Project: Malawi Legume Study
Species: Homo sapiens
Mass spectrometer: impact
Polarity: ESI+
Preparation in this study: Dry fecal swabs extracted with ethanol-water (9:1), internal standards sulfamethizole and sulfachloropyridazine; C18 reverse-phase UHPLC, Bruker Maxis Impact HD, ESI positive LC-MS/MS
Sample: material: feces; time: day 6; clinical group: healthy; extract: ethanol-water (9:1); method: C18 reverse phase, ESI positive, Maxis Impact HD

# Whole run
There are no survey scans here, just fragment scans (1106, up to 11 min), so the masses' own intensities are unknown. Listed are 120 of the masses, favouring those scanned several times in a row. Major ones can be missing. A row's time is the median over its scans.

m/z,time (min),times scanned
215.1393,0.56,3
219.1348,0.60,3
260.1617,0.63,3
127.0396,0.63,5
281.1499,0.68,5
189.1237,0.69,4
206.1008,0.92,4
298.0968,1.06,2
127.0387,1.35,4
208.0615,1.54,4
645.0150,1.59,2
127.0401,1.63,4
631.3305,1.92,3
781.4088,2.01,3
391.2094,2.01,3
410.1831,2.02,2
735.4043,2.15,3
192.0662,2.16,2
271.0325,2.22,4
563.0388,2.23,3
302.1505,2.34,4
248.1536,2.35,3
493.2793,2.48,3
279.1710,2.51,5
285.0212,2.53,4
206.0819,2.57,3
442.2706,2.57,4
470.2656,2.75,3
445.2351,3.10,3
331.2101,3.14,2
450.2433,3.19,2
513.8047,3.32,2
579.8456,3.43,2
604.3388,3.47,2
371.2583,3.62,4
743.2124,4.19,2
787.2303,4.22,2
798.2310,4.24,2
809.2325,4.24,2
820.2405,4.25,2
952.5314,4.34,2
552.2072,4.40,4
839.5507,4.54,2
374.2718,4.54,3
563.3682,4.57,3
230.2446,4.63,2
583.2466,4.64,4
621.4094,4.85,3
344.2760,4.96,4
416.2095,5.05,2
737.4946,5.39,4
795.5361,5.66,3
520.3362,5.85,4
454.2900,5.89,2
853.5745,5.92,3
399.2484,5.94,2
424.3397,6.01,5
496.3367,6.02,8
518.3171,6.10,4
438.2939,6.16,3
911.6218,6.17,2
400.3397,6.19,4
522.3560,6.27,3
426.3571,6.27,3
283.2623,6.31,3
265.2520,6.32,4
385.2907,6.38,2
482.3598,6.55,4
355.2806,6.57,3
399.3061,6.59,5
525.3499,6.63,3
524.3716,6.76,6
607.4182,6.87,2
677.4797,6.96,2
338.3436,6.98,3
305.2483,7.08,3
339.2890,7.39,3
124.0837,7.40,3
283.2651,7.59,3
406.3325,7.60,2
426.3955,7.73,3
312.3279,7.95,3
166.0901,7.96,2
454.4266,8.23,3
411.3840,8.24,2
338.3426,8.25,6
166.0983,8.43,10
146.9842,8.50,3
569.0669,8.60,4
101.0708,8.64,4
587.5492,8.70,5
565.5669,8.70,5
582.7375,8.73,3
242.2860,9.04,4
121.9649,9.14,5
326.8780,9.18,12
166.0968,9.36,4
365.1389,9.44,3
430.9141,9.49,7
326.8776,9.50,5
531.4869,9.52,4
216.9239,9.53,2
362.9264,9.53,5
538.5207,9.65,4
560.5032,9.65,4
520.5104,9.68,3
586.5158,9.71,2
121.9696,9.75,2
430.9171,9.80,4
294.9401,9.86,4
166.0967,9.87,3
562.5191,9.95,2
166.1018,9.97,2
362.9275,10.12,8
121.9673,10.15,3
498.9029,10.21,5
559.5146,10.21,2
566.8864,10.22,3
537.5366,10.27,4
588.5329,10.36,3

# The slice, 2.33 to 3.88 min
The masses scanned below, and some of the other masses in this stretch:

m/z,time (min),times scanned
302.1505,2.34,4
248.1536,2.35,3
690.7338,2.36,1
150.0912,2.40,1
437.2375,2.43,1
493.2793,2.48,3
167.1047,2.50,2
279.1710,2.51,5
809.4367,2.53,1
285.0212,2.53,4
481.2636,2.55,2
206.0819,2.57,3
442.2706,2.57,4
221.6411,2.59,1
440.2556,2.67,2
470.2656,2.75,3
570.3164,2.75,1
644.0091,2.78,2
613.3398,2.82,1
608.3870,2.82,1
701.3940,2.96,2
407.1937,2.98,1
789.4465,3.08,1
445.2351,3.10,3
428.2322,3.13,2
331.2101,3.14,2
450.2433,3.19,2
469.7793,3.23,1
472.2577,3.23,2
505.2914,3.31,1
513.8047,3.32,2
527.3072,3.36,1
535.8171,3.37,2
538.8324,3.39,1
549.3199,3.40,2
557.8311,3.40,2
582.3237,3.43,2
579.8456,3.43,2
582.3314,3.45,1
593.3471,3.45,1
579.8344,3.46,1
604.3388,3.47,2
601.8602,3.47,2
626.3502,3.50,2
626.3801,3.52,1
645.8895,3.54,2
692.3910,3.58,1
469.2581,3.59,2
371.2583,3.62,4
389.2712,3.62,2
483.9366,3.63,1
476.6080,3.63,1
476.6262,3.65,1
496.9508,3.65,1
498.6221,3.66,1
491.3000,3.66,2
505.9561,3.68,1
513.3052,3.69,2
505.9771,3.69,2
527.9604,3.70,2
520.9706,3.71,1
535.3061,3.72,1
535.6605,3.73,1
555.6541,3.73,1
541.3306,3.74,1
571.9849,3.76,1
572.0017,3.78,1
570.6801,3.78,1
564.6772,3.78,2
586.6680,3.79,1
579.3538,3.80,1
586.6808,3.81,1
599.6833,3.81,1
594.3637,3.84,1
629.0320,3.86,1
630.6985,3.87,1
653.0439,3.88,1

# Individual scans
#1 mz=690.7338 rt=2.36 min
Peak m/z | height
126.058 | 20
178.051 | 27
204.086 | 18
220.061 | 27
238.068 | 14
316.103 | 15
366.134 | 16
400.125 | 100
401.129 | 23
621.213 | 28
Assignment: Formula: undetermined. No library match.

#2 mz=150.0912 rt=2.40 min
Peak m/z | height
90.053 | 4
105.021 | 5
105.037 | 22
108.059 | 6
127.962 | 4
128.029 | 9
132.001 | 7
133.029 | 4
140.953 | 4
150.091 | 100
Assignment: Ion formula probably C9H12NO+.

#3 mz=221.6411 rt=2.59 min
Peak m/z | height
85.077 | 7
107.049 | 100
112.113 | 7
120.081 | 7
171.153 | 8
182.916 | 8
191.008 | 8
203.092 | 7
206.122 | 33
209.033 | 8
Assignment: Formula: undetermined. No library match.

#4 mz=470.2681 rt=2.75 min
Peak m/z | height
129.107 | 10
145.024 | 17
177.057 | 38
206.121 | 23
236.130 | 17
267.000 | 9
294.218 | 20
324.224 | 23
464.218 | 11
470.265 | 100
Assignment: Ion formula C26H36N3O5+; adduct and structure open. This scan alone may not settle the call.

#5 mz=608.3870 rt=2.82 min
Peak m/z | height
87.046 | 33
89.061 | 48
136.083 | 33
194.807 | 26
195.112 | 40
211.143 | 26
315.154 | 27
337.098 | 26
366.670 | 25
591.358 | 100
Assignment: Precursor loses NH3 to 591.358. Ion formula probably C26H58NO14+. This scan alone may not settle the call. Much of the strong signal is not assigned to this ion.

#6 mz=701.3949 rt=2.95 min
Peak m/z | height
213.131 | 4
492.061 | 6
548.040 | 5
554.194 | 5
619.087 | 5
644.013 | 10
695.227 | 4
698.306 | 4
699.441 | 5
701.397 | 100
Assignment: Ion formula probably C30H62NaO16+. This ion alone may not settle the call.

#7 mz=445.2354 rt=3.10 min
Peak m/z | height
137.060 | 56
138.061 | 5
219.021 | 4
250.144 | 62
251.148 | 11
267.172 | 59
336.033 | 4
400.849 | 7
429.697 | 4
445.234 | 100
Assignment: Tentatively JBIR-94, COc1cc(CCC(=O)NCCCCNC(=O)CCc2ccc(O)c(OC)c2)ccc1O (C24H32N2O6, [M+H]+). Class: Phenols.
Ranked candidates for C24H32N2O6 [M+H]+:
- 50% JBIR-94, COc1cc(CCC(=O)NCCCCNC(=O)CCc2ccc(O)c(OC)c2)ccc1O
- 50% something else

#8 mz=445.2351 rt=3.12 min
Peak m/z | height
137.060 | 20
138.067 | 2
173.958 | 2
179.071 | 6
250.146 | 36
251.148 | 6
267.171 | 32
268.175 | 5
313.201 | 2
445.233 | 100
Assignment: Assigned product ions: 313.201 C17H29O5+, 267.171 C14H23N2O3+, 179.071 C10H11O3+, 137.060 C8H9O2+. Tentatively JBIR-94, COc1cc(CCC(=O)NCCCCNC(=O)CCc2ccc(O)c(OC)c2)ccc1O (C24H32N2O6, [M+H]+). Class: Phenols.
Ranked candidates for C24H32N2O6 [M+H]+:
- 63% JBIR-94, COc1cc(CCC(=O)NCCCCNC(=O)CCc2ccc(O)c(OC)c2)ccc1O
- 37% something else

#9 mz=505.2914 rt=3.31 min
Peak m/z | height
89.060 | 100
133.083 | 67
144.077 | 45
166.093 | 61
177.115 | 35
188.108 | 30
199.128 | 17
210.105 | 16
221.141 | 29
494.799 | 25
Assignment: Fragments with one fitting formula: 89.060 C4H9O2+. Formula: undetermined. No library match.

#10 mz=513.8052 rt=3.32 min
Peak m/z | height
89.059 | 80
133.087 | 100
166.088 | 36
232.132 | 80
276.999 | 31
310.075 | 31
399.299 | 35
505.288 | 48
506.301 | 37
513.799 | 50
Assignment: Fragments with one fitting formula: 166.088 C9H12NO2+, 89.059 C4H9O2+. Formula: undetermined. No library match.

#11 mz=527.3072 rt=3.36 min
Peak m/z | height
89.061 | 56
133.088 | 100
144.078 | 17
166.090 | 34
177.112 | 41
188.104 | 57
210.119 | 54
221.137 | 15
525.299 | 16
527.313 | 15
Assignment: Ion formula probably C24H47O12+. Much of the strong signal is not assigned to this ion.

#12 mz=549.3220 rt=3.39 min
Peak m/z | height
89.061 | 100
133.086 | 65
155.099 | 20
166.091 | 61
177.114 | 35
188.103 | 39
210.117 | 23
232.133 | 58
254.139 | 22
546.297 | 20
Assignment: Fragments with one fitting formula: 89.061 C4H9O2+. Formula: undetermined. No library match.

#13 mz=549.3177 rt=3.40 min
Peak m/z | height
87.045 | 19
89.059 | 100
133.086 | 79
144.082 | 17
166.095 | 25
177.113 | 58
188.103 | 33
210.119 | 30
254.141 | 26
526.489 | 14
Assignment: Fragments with one fitting formula: 144.082 C10H10N+, 89.059 C4H9O2+, 87.045 C4H7O2+. Candidate ion formulas, none certain: C29H45N2O8+ 0.38. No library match.

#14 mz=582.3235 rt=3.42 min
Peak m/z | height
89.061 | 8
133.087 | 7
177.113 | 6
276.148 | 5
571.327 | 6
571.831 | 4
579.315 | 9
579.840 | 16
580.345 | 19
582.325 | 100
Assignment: Fragments with one fitting formula: 89.061 C4H9O2+. Formula: undetermined. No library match.

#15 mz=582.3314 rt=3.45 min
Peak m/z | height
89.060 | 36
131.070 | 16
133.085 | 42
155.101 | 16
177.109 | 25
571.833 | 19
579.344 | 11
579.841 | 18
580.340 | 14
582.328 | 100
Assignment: Fragments with one fitting formula: 89.060 C4H9O2+. Formula: undetermined. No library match.

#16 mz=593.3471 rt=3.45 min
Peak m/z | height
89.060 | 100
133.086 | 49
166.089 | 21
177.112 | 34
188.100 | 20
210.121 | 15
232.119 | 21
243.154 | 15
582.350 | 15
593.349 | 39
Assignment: Fragments with one fitting formula: 89.060 C4H9O2+. Formula: undetermined. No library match.

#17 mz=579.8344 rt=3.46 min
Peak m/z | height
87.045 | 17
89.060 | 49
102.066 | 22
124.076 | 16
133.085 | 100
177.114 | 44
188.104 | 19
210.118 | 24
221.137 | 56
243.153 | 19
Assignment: Fragments with one fitting formula: 89.060 C4H9O2+, 87.045 C4H7O2+. Formula: undetermined. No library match.

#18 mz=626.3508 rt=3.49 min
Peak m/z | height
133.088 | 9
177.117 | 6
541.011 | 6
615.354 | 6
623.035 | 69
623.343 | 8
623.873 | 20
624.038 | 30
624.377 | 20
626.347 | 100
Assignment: Ion formula probably C30H53NNaO11+. This ion alone may not settle the call. Much of the strong signal is not assigned to this ion.

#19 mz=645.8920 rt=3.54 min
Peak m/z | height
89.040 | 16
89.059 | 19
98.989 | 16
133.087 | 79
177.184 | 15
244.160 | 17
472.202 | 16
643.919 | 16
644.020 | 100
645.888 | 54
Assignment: Fragments with one fitting formula: 89.059 C4H9O2+, 89.040 C7H5+. Formula: undetermined. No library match.

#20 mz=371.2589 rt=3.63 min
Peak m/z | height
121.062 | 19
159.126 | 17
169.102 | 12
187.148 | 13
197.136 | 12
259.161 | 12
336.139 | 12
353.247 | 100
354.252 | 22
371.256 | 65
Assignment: Precursor loses H2O to 353.247. Peaks explained: 353.247 C24H33O2+, 187.148 C14H19+. Ion formula C24H35O3+; adduct and structure open.

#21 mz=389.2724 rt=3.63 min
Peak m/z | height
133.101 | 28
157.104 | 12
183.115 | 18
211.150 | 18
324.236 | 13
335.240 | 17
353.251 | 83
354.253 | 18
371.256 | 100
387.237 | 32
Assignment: Precursor loses 2 H2O to 353.251, 3 H2O to 335.240. Ion formula C24H37O4+; adduct and structure open. This scan alone may not settle the call.

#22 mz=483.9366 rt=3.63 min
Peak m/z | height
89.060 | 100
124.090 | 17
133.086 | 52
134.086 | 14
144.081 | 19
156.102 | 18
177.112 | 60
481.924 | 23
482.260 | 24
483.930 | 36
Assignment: Fragments with one fitting formula: 144.081 C10H10N+, 89.060 C4H9O2+. Formula: undetermined. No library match.

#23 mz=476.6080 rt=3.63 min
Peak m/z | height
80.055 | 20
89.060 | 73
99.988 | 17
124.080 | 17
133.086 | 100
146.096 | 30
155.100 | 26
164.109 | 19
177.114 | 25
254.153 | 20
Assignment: Fragments with one fitting formula: 146.096 C10H12N+, 89.060 C4H9O2+. Formula: undetermined. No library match.

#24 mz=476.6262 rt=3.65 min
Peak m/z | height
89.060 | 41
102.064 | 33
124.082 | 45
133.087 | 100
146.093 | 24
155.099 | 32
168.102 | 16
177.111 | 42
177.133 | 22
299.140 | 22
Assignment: Fragments with one fitting formula: 89.060 C4H9O2+. Formula: undetermined. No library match.

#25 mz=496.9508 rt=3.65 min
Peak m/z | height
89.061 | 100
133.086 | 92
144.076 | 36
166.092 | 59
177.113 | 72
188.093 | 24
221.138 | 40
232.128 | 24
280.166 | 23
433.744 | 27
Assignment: Fragments with one fitting formula: 144.076 C5H10N3O2+, 89.061 C4H9O2+. Formula: undetermined. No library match.

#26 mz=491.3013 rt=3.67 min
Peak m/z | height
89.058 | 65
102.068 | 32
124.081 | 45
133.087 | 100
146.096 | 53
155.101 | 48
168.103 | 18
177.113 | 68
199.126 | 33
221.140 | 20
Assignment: Fragments with one fitting formula: 168.103 C9H14NO2+, 89.058 C4H9O2+. Formula: undetermined. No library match.

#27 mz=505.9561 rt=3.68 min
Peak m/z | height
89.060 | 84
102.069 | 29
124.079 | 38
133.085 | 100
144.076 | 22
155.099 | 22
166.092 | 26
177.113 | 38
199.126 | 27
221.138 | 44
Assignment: Fragments with one fitting formula: 89.060 C4H9O2+. Formula: undetermined. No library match.

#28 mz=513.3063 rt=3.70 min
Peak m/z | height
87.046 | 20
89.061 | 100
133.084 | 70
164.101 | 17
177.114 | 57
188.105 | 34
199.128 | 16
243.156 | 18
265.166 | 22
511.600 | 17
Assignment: Fragments with one fitting formula: 89.061 C4H9O2+. Formula: undetermined. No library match.

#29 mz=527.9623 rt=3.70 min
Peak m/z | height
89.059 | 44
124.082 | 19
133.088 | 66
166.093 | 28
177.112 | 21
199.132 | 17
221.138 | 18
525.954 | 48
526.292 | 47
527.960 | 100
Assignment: Fragments with one fitting formula: 89.059 C4H9O2+. Formula: undetermined. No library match.

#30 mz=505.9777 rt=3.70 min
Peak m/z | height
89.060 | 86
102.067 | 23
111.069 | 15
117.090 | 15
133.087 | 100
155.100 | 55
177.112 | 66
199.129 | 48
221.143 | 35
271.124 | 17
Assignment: Fragments with one fitting formula: 89.060 C4H9O2+. Formula: undetermined. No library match.

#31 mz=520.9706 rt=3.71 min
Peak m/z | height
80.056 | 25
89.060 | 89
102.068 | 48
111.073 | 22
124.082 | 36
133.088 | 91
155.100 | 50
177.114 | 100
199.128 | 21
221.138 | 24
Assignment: Fragments with one fitting formula: 89.060 C4H9O2+. Formula: undetermined. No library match.

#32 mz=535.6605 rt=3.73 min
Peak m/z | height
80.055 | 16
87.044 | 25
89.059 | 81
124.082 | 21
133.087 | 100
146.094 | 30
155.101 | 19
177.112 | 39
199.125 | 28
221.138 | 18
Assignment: Fragments with one fitting formula: 89.059 C4H9O2+, 87.044 C4H7O2+. Formula: undetermined. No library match.

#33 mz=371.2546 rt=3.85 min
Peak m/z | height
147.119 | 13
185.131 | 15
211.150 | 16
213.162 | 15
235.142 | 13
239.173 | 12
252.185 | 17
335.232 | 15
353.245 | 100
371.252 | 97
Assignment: Precursor loses H2O to 353.245, 2 H2O to 335.232. Ion formula probably C19H35N2O5+.

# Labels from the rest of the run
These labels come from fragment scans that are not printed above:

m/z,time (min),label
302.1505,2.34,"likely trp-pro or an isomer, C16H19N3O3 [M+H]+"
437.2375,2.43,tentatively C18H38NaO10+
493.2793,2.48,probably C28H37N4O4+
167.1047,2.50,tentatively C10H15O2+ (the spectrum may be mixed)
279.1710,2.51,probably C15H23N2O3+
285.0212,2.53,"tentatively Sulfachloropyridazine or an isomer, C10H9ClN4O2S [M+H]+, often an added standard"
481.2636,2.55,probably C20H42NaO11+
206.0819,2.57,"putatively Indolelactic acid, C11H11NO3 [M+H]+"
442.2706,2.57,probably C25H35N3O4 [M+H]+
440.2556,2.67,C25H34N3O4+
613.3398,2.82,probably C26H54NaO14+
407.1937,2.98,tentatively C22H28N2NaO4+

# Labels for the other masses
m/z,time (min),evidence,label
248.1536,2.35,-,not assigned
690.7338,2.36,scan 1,not assigned
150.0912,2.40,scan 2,tentatively C9H12NO+
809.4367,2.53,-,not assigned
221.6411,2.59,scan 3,not assigned
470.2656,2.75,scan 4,probably C26H36N3O5+
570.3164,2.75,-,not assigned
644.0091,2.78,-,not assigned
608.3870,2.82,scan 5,tentatively C26H58NO14+ (the spectrum may be mixed)
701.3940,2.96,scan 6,tentatively C30H62NaO16+
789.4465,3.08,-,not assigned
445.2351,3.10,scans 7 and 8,"tentatively JBIR-94, C24H32N2O6 [M+H]+"
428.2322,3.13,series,"likely a PEG-type polymer or detergent, in a series with steps of C2H4O"
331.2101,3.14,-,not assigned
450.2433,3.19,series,"likely a PEG-type polymer or detergent, in a series with steps of C2H4O"
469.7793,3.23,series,"likely a PEG-type polymer or detergent, in a series with steps of C2H4O"
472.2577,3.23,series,"likely a PEG-type polymer or detergent, in a series with steps of C2H4O"
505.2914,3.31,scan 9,not assigned
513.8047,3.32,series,"likely a PEG-type polymer or detergent, in a series with steps of C2H4O"
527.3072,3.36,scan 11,tentatively C24H47O12+ (the spectrum may be mixed)
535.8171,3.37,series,"likely a PEG-type polymer or detergent, in a series with steps of C2H4O"
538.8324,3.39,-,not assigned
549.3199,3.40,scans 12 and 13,not assigned
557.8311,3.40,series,"likely a PEG-type polymer or detergent, in a series with steps of C2H4O"
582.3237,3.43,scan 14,not assigned
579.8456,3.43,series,"likely a PEG-type polymer or detergent, in a series with steps of C2H4O"
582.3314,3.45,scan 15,not assigned
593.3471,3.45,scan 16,not assigned
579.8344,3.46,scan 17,not assigned
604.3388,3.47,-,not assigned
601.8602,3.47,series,"likely a PEG-type polymer or detergent, in a series with steps of C2H4O"
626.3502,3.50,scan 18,tentatively C30H53NNaO11+ (the spectrum may be mixed)
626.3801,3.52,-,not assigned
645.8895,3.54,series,"likely a PEG-type polymer or detergent, in a series with steps of C2H4O"
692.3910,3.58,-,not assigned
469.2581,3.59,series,"likely a PEG-type polymer or detergent, in a series with steps of C2H4O"
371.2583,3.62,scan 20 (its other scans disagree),probably C24H35O3+
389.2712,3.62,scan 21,probably C24H37O4+
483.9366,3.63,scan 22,not assigned
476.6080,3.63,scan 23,not assigned
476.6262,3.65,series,"likely a PEG-type polymer or detergent, in a series with steps of C2H4O"
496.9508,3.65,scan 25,not assigned
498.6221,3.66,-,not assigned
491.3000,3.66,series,"likely a PEG-type polymer or detergent, in a series with steps of C2H4O"
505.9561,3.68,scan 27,not assigned
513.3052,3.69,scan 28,not assigned
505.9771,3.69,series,"likely a PEG-type polymer or detergent, in a series with steps of C2H4O"
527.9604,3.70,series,"likely a PEG-type polymer or detergent, in a series with steps of C2H4O"
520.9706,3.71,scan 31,not assigned
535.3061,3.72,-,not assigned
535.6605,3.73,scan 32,not assigned
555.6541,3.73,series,"likely a PEG-type polymer or detergent, in a series with steps of C2H4O"
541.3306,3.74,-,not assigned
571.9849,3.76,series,"likely a PEG-type polymer or detergent, in a series with steps of C2H4O"
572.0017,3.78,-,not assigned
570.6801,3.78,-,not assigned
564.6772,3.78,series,"likely a PEG-type polymer or detergent, in a series with steps of C2H4O"
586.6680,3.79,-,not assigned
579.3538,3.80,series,"likely a PEG-type polymer or detergent, in a series with steps of C2H4O"
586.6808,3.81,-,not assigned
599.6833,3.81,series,"likely a PEG-type polymer or detergent, in a series with steps of C2H4O"
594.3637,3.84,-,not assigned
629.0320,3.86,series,"likely a PEG-type polymer or detergent, in a series with steps of C2H4O"
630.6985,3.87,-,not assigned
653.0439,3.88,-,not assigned